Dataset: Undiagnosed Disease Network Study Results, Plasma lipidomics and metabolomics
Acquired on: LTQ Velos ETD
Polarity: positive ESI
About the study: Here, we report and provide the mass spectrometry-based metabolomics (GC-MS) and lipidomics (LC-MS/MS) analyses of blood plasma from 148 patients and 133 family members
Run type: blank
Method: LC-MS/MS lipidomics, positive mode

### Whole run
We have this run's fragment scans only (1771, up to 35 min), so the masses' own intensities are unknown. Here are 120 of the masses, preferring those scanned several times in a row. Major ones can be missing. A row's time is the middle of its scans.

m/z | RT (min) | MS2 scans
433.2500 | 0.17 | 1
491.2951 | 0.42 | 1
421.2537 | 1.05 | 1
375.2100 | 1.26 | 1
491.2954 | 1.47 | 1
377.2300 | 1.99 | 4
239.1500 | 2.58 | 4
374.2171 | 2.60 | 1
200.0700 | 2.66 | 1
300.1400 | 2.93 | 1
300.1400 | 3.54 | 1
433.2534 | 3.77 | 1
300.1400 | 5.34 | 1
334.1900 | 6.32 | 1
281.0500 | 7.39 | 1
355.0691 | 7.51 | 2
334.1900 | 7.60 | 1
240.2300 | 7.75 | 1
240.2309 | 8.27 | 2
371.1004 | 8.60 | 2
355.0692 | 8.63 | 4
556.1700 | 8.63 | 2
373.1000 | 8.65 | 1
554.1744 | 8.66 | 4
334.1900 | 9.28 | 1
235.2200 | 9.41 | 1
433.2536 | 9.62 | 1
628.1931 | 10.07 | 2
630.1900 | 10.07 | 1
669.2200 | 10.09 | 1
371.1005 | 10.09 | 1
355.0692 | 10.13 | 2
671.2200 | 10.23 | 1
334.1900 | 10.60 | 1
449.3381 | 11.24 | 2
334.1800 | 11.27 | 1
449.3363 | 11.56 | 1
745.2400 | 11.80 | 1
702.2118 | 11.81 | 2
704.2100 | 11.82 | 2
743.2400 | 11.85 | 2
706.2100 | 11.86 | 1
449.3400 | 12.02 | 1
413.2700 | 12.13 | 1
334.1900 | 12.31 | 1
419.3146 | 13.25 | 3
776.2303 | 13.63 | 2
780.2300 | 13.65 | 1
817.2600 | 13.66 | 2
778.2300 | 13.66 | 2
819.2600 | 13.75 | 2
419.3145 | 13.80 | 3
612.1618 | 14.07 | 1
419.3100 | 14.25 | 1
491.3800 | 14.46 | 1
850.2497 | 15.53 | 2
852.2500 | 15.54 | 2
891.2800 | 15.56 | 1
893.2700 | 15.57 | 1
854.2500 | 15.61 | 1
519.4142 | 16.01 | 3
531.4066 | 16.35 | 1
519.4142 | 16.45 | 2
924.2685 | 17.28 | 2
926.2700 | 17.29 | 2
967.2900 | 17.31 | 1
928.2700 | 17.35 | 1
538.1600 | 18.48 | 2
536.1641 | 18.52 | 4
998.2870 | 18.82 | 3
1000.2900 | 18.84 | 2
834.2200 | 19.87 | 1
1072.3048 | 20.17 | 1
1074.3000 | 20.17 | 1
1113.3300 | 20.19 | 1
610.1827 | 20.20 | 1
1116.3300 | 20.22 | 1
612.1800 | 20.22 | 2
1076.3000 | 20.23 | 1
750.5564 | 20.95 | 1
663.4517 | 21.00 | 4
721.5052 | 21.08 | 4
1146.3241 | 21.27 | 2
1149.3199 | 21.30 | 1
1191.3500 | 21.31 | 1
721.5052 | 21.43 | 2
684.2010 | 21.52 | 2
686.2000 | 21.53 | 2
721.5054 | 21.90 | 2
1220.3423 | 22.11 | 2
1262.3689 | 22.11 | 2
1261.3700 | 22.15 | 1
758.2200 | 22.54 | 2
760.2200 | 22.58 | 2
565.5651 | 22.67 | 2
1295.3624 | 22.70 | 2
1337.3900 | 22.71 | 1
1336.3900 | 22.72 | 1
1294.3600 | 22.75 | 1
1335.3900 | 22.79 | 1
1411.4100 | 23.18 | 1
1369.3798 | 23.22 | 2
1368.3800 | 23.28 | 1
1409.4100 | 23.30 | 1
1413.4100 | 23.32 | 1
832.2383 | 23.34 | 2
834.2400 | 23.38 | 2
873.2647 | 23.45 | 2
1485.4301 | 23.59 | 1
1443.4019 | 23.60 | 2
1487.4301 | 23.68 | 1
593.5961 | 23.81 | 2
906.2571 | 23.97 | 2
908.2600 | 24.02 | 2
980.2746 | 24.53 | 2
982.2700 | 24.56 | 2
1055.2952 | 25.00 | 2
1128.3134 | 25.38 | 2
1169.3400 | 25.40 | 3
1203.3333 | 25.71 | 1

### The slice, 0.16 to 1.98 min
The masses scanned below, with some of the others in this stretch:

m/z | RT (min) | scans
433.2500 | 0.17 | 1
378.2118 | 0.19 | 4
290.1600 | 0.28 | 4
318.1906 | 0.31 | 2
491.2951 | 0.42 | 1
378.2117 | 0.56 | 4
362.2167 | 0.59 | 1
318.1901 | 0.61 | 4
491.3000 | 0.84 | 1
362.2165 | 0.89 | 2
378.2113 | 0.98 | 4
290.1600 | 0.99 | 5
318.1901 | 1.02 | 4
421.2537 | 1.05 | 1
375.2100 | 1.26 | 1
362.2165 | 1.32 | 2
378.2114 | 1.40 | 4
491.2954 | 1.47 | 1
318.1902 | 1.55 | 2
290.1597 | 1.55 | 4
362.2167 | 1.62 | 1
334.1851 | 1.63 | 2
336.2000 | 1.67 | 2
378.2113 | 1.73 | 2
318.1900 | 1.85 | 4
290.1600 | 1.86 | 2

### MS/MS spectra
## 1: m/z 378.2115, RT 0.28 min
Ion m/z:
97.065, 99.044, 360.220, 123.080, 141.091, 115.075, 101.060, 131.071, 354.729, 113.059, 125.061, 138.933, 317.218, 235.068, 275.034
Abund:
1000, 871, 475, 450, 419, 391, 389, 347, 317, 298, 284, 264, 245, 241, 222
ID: Fragments with one fitting formula: 131.071 C6H11O3+, 125.061 C7H9O2+.

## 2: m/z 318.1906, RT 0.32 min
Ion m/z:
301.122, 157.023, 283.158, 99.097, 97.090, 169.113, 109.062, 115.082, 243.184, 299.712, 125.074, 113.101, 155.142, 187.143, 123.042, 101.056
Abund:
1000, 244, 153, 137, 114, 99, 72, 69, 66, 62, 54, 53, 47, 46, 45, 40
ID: Composition C15H28NO6+; not identified further. This scan alone may not settle the call. Much of the strong signal is not assigned to this ion.

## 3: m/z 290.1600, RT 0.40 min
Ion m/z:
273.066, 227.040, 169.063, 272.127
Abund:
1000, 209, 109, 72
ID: Composition C13H24NO6+; not identified further. This scan alone may not settle the call. Much of the strong signal is not assigned to this ion.

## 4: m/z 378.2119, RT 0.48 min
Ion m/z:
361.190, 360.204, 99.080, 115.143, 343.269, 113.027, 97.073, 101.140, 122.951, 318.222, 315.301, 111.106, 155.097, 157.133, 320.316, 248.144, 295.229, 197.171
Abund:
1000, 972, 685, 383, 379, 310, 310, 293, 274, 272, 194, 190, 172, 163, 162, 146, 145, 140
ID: Tentative composition C17H32NO8+. This scan alone may not settle the call.

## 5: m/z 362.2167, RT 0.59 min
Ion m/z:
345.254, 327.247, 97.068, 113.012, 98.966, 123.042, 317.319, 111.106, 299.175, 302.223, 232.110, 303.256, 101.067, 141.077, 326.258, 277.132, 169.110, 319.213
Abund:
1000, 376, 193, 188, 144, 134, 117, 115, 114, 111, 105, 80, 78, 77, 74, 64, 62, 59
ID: Composition C17H32NO7+; not identified further. This scan alone may not settle the call. Much of the strong signal is not assigned to this ion.

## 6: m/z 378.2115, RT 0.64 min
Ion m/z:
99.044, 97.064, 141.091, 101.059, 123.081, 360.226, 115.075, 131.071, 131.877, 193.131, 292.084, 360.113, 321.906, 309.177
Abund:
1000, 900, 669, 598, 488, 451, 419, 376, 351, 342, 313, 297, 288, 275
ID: Tentative composition C17H32NO8+. This scan alone may not settle the call. (p = 0.70).
Annotated peaks: 97.064 = C6H9O+ | 99.044 = C5H7O2+ | 101.059 = C5H9O2+ | 115.075 = C6H11O2+ | 123.081 = C8H11O+ | 131.071 = C6H11O3+ | 141.091 = C8H13O2+

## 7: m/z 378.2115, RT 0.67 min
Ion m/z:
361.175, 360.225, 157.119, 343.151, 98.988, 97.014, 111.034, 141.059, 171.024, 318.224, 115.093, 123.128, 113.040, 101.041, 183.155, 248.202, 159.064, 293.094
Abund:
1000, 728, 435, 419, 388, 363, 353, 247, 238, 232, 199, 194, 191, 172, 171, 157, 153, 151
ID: Tentative composition C17H32NO8+. This scan alone may not settle the call. Much of the strong signal is not assigned to this ion.

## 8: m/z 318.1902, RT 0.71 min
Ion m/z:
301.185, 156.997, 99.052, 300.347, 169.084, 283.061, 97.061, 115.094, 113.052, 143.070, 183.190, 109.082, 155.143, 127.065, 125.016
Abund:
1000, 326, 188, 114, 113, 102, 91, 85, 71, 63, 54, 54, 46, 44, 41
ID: Composition C15H28NO6+; not identified further. This scan alone may not settle the call.

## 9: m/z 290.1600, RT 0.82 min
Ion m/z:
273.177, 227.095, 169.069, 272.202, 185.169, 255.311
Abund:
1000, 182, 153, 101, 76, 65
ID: Composition C13H24NO6+; not identified further. This scan alone may not settle the call. Much of the strong signal is not assigned to this ion.

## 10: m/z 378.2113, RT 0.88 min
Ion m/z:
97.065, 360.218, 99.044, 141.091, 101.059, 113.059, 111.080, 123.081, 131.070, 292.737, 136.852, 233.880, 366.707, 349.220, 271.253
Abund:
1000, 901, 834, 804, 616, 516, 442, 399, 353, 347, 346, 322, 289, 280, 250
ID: Tentative composition C17H32NO8+. This spectrum alone may not be enough to confirm it. (p = 0.50).
Annotated peaks: 97.065 = C6H9O+ | 99.044 = C5H7O2+ | 101.059 = C5H9O2+ | 111.080 = C7H11O+ | 113.059 = C6H9O2+ | 123.081 = C8H11O+ | 131.070 = C6H11O3+ | 141.091 = C8H13O2+

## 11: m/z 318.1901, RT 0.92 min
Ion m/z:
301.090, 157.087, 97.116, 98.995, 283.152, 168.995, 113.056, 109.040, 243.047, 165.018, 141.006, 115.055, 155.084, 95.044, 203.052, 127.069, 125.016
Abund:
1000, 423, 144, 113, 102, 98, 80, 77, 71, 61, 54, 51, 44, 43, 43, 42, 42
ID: Composition C15H28NO6+; not identified further. This scan alone may not settle the call. Much of the strong signal is not assigned to this ion.

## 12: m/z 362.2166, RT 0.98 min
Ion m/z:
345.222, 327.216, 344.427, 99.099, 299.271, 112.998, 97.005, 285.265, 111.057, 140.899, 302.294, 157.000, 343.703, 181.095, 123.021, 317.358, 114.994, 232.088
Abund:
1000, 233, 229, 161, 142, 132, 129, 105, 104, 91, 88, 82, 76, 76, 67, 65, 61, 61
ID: Composition C17H32NO7+; not identified further. This scan alone may not settle the call. Much of the strong signal is not assigned to this ion.

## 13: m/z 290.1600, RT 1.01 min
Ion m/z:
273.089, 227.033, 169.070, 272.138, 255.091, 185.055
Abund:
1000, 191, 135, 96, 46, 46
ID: Composition C13H24NO6+; not identified further. This scan alone may not settle the call. Much of the strong signal is not assigned to this ion.

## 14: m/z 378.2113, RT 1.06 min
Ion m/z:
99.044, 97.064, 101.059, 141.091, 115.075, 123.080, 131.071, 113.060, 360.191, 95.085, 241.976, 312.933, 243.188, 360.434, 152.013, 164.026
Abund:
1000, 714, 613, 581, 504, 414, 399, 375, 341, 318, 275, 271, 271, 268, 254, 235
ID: Composition C17H32NO8+; not identified further. This scan alone may not settle the call. (p = 0.96).
Annotated peaks: 95.085 = C7H11+ | 97.064 = C6H9O+ | 99.044 = C5H7O2+ | 101.059 = C5H9O2+ | 113.060 = C6H9O2+ | 115.075 = C6H11O2+ | 123.080 = C8H11O+ | 131.071 = C6H11O3+ | 141.091 = C8H13O2+

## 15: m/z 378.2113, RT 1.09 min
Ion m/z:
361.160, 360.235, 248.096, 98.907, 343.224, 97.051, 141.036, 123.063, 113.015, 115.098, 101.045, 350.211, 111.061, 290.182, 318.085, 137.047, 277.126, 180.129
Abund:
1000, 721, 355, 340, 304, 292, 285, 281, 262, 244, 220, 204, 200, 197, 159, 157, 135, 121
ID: Composition C17H32NO8+; not identified further. This scan alone may not settle the call. Much of the strong signal is not assigned to this ion.

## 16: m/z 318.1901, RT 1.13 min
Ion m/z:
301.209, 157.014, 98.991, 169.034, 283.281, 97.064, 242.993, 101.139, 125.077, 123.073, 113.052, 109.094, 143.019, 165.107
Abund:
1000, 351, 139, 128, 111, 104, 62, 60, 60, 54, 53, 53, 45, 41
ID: Composition C15H28NO6+; not identified further. This scan alone may not settle the call. Much of the strong signal is not assigned to this ion.

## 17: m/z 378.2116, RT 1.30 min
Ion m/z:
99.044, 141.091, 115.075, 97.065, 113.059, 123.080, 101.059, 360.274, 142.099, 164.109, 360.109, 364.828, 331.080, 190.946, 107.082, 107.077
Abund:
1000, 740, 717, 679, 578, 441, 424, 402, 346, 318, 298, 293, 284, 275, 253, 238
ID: Candidate ion formulas, none certain: C17H32NO8+, score 0.35.

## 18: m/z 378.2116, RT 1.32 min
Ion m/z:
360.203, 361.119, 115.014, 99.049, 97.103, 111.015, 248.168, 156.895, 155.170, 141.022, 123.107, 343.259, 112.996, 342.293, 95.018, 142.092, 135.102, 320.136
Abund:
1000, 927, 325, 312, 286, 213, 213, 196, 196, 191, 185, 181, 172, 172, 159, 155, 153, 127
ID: Tentative composition C17H32NO8+. This scan alone may not settle the call. Much of the strong signal is not assigned to this ion.

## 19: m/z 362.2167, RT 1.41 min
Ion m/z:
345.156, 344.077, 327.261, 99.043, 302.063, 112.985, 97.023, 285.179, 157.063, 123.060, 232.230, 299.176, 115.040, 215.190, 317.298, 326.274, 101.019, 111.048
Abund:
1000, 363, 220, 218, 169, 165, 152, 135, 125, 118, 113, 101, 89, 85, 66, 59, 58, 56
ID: Composition C17H32NO7+; not identified further. This scan alone may not settle the call. Much of the strong signal is not assigned to this ion.

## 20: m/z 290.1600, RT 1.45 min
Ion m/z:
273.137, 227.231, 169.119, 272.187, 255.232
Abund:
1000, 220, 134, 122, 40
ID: Composition C13H24NO6+; not identified further. This scan alone may not settle the call.

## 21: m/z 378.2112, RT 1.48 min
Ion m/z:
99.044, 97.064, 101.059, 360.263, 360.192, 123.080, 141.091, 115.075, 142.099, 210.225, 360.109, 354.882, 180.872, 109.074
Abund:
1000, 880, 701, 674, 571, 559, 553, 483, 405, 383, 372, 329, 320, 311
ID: Tentative composition C17H32NO8+. This scan alone may not settle the call. (p = 0.75).
Annotated peaks: 97.064 = C6H9O+ | 99.044 = C5H7O2+ | 101.059 = C5H9O2+ | 115.075 = C6H11O2+ | 123.080 = C8H11O+ | 141.091 = C8H13O2+

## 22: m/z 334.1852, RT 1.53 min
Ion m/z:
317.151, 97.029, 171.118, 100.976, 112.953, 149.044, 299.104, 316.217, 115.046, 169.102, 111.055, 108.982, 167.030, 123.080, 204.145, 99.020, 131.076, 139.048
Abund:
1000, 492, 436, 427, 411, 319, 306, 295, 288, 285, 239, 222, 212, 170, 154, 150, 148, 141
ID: Fragments with one fitting formula: 171.118 C13H15+, 169.102 C13H13+, 111.055 C5H7N2O+, 97.029 C5H5O2+.

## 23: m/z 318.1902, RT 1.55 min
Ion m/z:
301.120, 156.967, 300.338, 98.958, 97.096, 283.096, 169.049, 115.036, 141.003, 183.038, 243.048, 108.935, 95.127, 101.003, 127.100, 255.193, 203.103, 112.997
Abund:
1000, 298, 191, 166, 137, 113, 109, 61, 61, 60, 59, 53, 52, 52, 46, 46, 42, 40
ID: Composition C15H28NO6+; not identified further. This scan alone may not settle the call. Much of the strong signal is not assigned to this ion.

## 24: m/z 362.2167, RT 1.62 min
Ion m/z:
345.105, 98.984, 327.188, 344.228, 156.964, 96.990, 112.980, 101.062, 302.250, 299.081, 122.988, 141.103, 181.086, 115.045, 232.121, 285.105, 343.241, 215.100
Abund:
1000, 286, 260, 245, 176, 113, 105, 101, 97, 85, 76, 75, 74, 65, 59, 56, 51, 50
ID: Composition C17H32NO7+; not identified further. This scan alone may not settle the call. Much of the strong signal is not assigned to this ion.

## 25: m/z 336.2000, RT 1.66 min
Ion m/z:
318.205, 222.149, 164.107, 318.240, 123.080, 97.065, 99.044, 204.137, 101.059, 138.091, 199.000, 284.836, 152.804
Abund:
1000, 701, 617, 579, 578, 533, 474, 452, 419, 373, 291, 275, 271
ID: Tentative composition C15H30NO7+. This ion alone may not settle the call. (p = 0.63).
Annotated peaks: 97.065 = C6H9O+ | 99.044 = C5H7O2+ | 101.059 = C5H9O2+ | 123.080 = C8H11O+ | 138.091 = C8H12NO+ | 164.107 = C10H14NO+ | 204.137 = C13H18NO+ | 222.149 = C13H20NO2+

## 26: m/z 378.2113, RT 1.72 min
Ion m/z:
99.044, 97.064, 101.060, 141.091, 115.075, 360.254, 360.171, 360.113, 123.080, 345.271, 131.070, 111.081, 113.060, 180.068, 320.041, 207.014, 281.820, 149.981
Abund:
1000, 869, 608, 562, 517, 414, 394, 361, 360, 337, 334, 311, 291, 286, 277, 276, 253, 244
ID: Fragments with one fitting formula: 111.081 C7H11O+. Candidate ion formulas, none certain: C17H32NO8+, score 0.20.

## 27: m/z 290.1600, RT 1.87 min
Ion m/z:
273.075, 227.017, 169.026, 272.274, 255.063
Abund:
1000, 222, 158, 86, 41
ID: Composition C13H24NO6+; not identified further. This scan alone may not settle the call. Much of the strong signal is not assigned to this ion.

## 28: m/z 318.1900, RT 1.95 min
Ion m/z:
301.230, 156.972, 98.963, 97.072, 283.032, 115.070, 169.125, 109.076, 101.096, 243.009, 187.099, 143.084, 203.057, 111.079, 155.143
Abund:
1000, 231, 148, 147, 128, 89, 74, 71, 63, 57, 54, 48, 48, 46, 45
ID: Composition C15H28NO6+; not identified further. This scan alone may not settle the call. Much of the strong signal is not assigned to this ion.

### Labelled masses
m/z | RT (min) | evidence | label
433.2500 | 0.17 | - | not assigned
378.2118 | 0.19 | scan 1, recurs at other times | not assigned (perhaps background, or a peak's tail)
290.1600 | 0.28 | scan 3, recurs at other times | probably C13H24NO6+ (the spectrum may be mixed) (perhaps background, or a peak's tail)
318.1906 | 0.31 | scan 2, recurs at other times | probably C15H28NO6+ (the spectrum may be mixed) (perhaps background, or a peak's tail)
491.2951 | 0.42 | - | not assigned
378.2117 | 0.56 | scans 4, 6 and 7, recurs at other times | tentatively C17H32NO8+ (perhaps background, or a peak's tail)
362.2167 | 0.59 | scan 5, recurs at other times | probably C17H32NO7+ (the spectrum may be mixed) (perhaps background, or a peak's tail)
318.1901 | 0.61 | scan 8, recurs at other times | probably C15H28NO6+ (perhaps background, or a peak's tail)
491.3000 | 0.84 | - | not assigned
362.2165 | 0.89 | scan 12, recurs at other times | probably C17H32NO7+ (the spectrum may be mixed) (perhaps background, or a peak's tail)
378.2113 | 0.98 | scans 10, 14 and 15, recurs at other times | tentatively C17H32NO8+ (perhaps background, or a peak's tail)
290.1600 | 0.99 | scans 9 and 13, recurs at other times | probably C13H24NO6+ (the spectrum may be mixed) (perhaps background, or a peak's tail)
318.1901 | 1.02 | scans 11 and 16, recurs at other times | probably C15H28NO6+ (the spectrum may be mixed) (perhaps background, or a peak's tail)
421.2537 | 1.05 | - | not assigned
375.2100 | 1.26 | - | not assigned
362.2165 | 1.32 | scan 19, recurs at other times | probably C17H32NO7+ (the spectrum may be mixed) (perhaps background, or a peak's tail)
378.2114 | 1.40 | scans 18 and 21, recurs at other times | tentatively C17H32NO8+ (the spectrum may be mixed) (perhaps background, or a peak's tail)
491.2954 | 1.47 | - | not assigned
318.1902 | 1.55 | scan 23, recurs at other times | probably C15H28NO6+ (the spectrum may be mixed) (perhaps background, or a peak's tail)
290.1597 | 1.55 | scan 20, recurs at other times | probably C13H24NO6+ (perhaps background, or a peak's tail)
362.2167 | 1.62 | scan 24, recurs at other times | probably C17H32NO7+ (the spectrum may be mixed) (perhaps background, or a peak's tail)
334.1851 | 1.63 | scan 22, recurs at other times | not assigned (perhaps background, or a peak's tail)
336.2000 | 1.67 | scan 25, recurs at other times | tentatively C15H30NO7+ (perhaps background, or a peak's tail)
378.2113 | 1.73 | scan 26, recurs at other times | not assigned (perhaps background, or a peak's tail)
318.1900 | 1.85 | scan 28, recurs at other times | probably C15H28NO6+ (the spectrum may be mixed) (perhaps background, or a peak's tail)
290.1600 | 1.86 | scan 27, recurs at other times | probably C13H24NO6+ (the spectrum may be mixed) (perhaps background, or a peak's tail)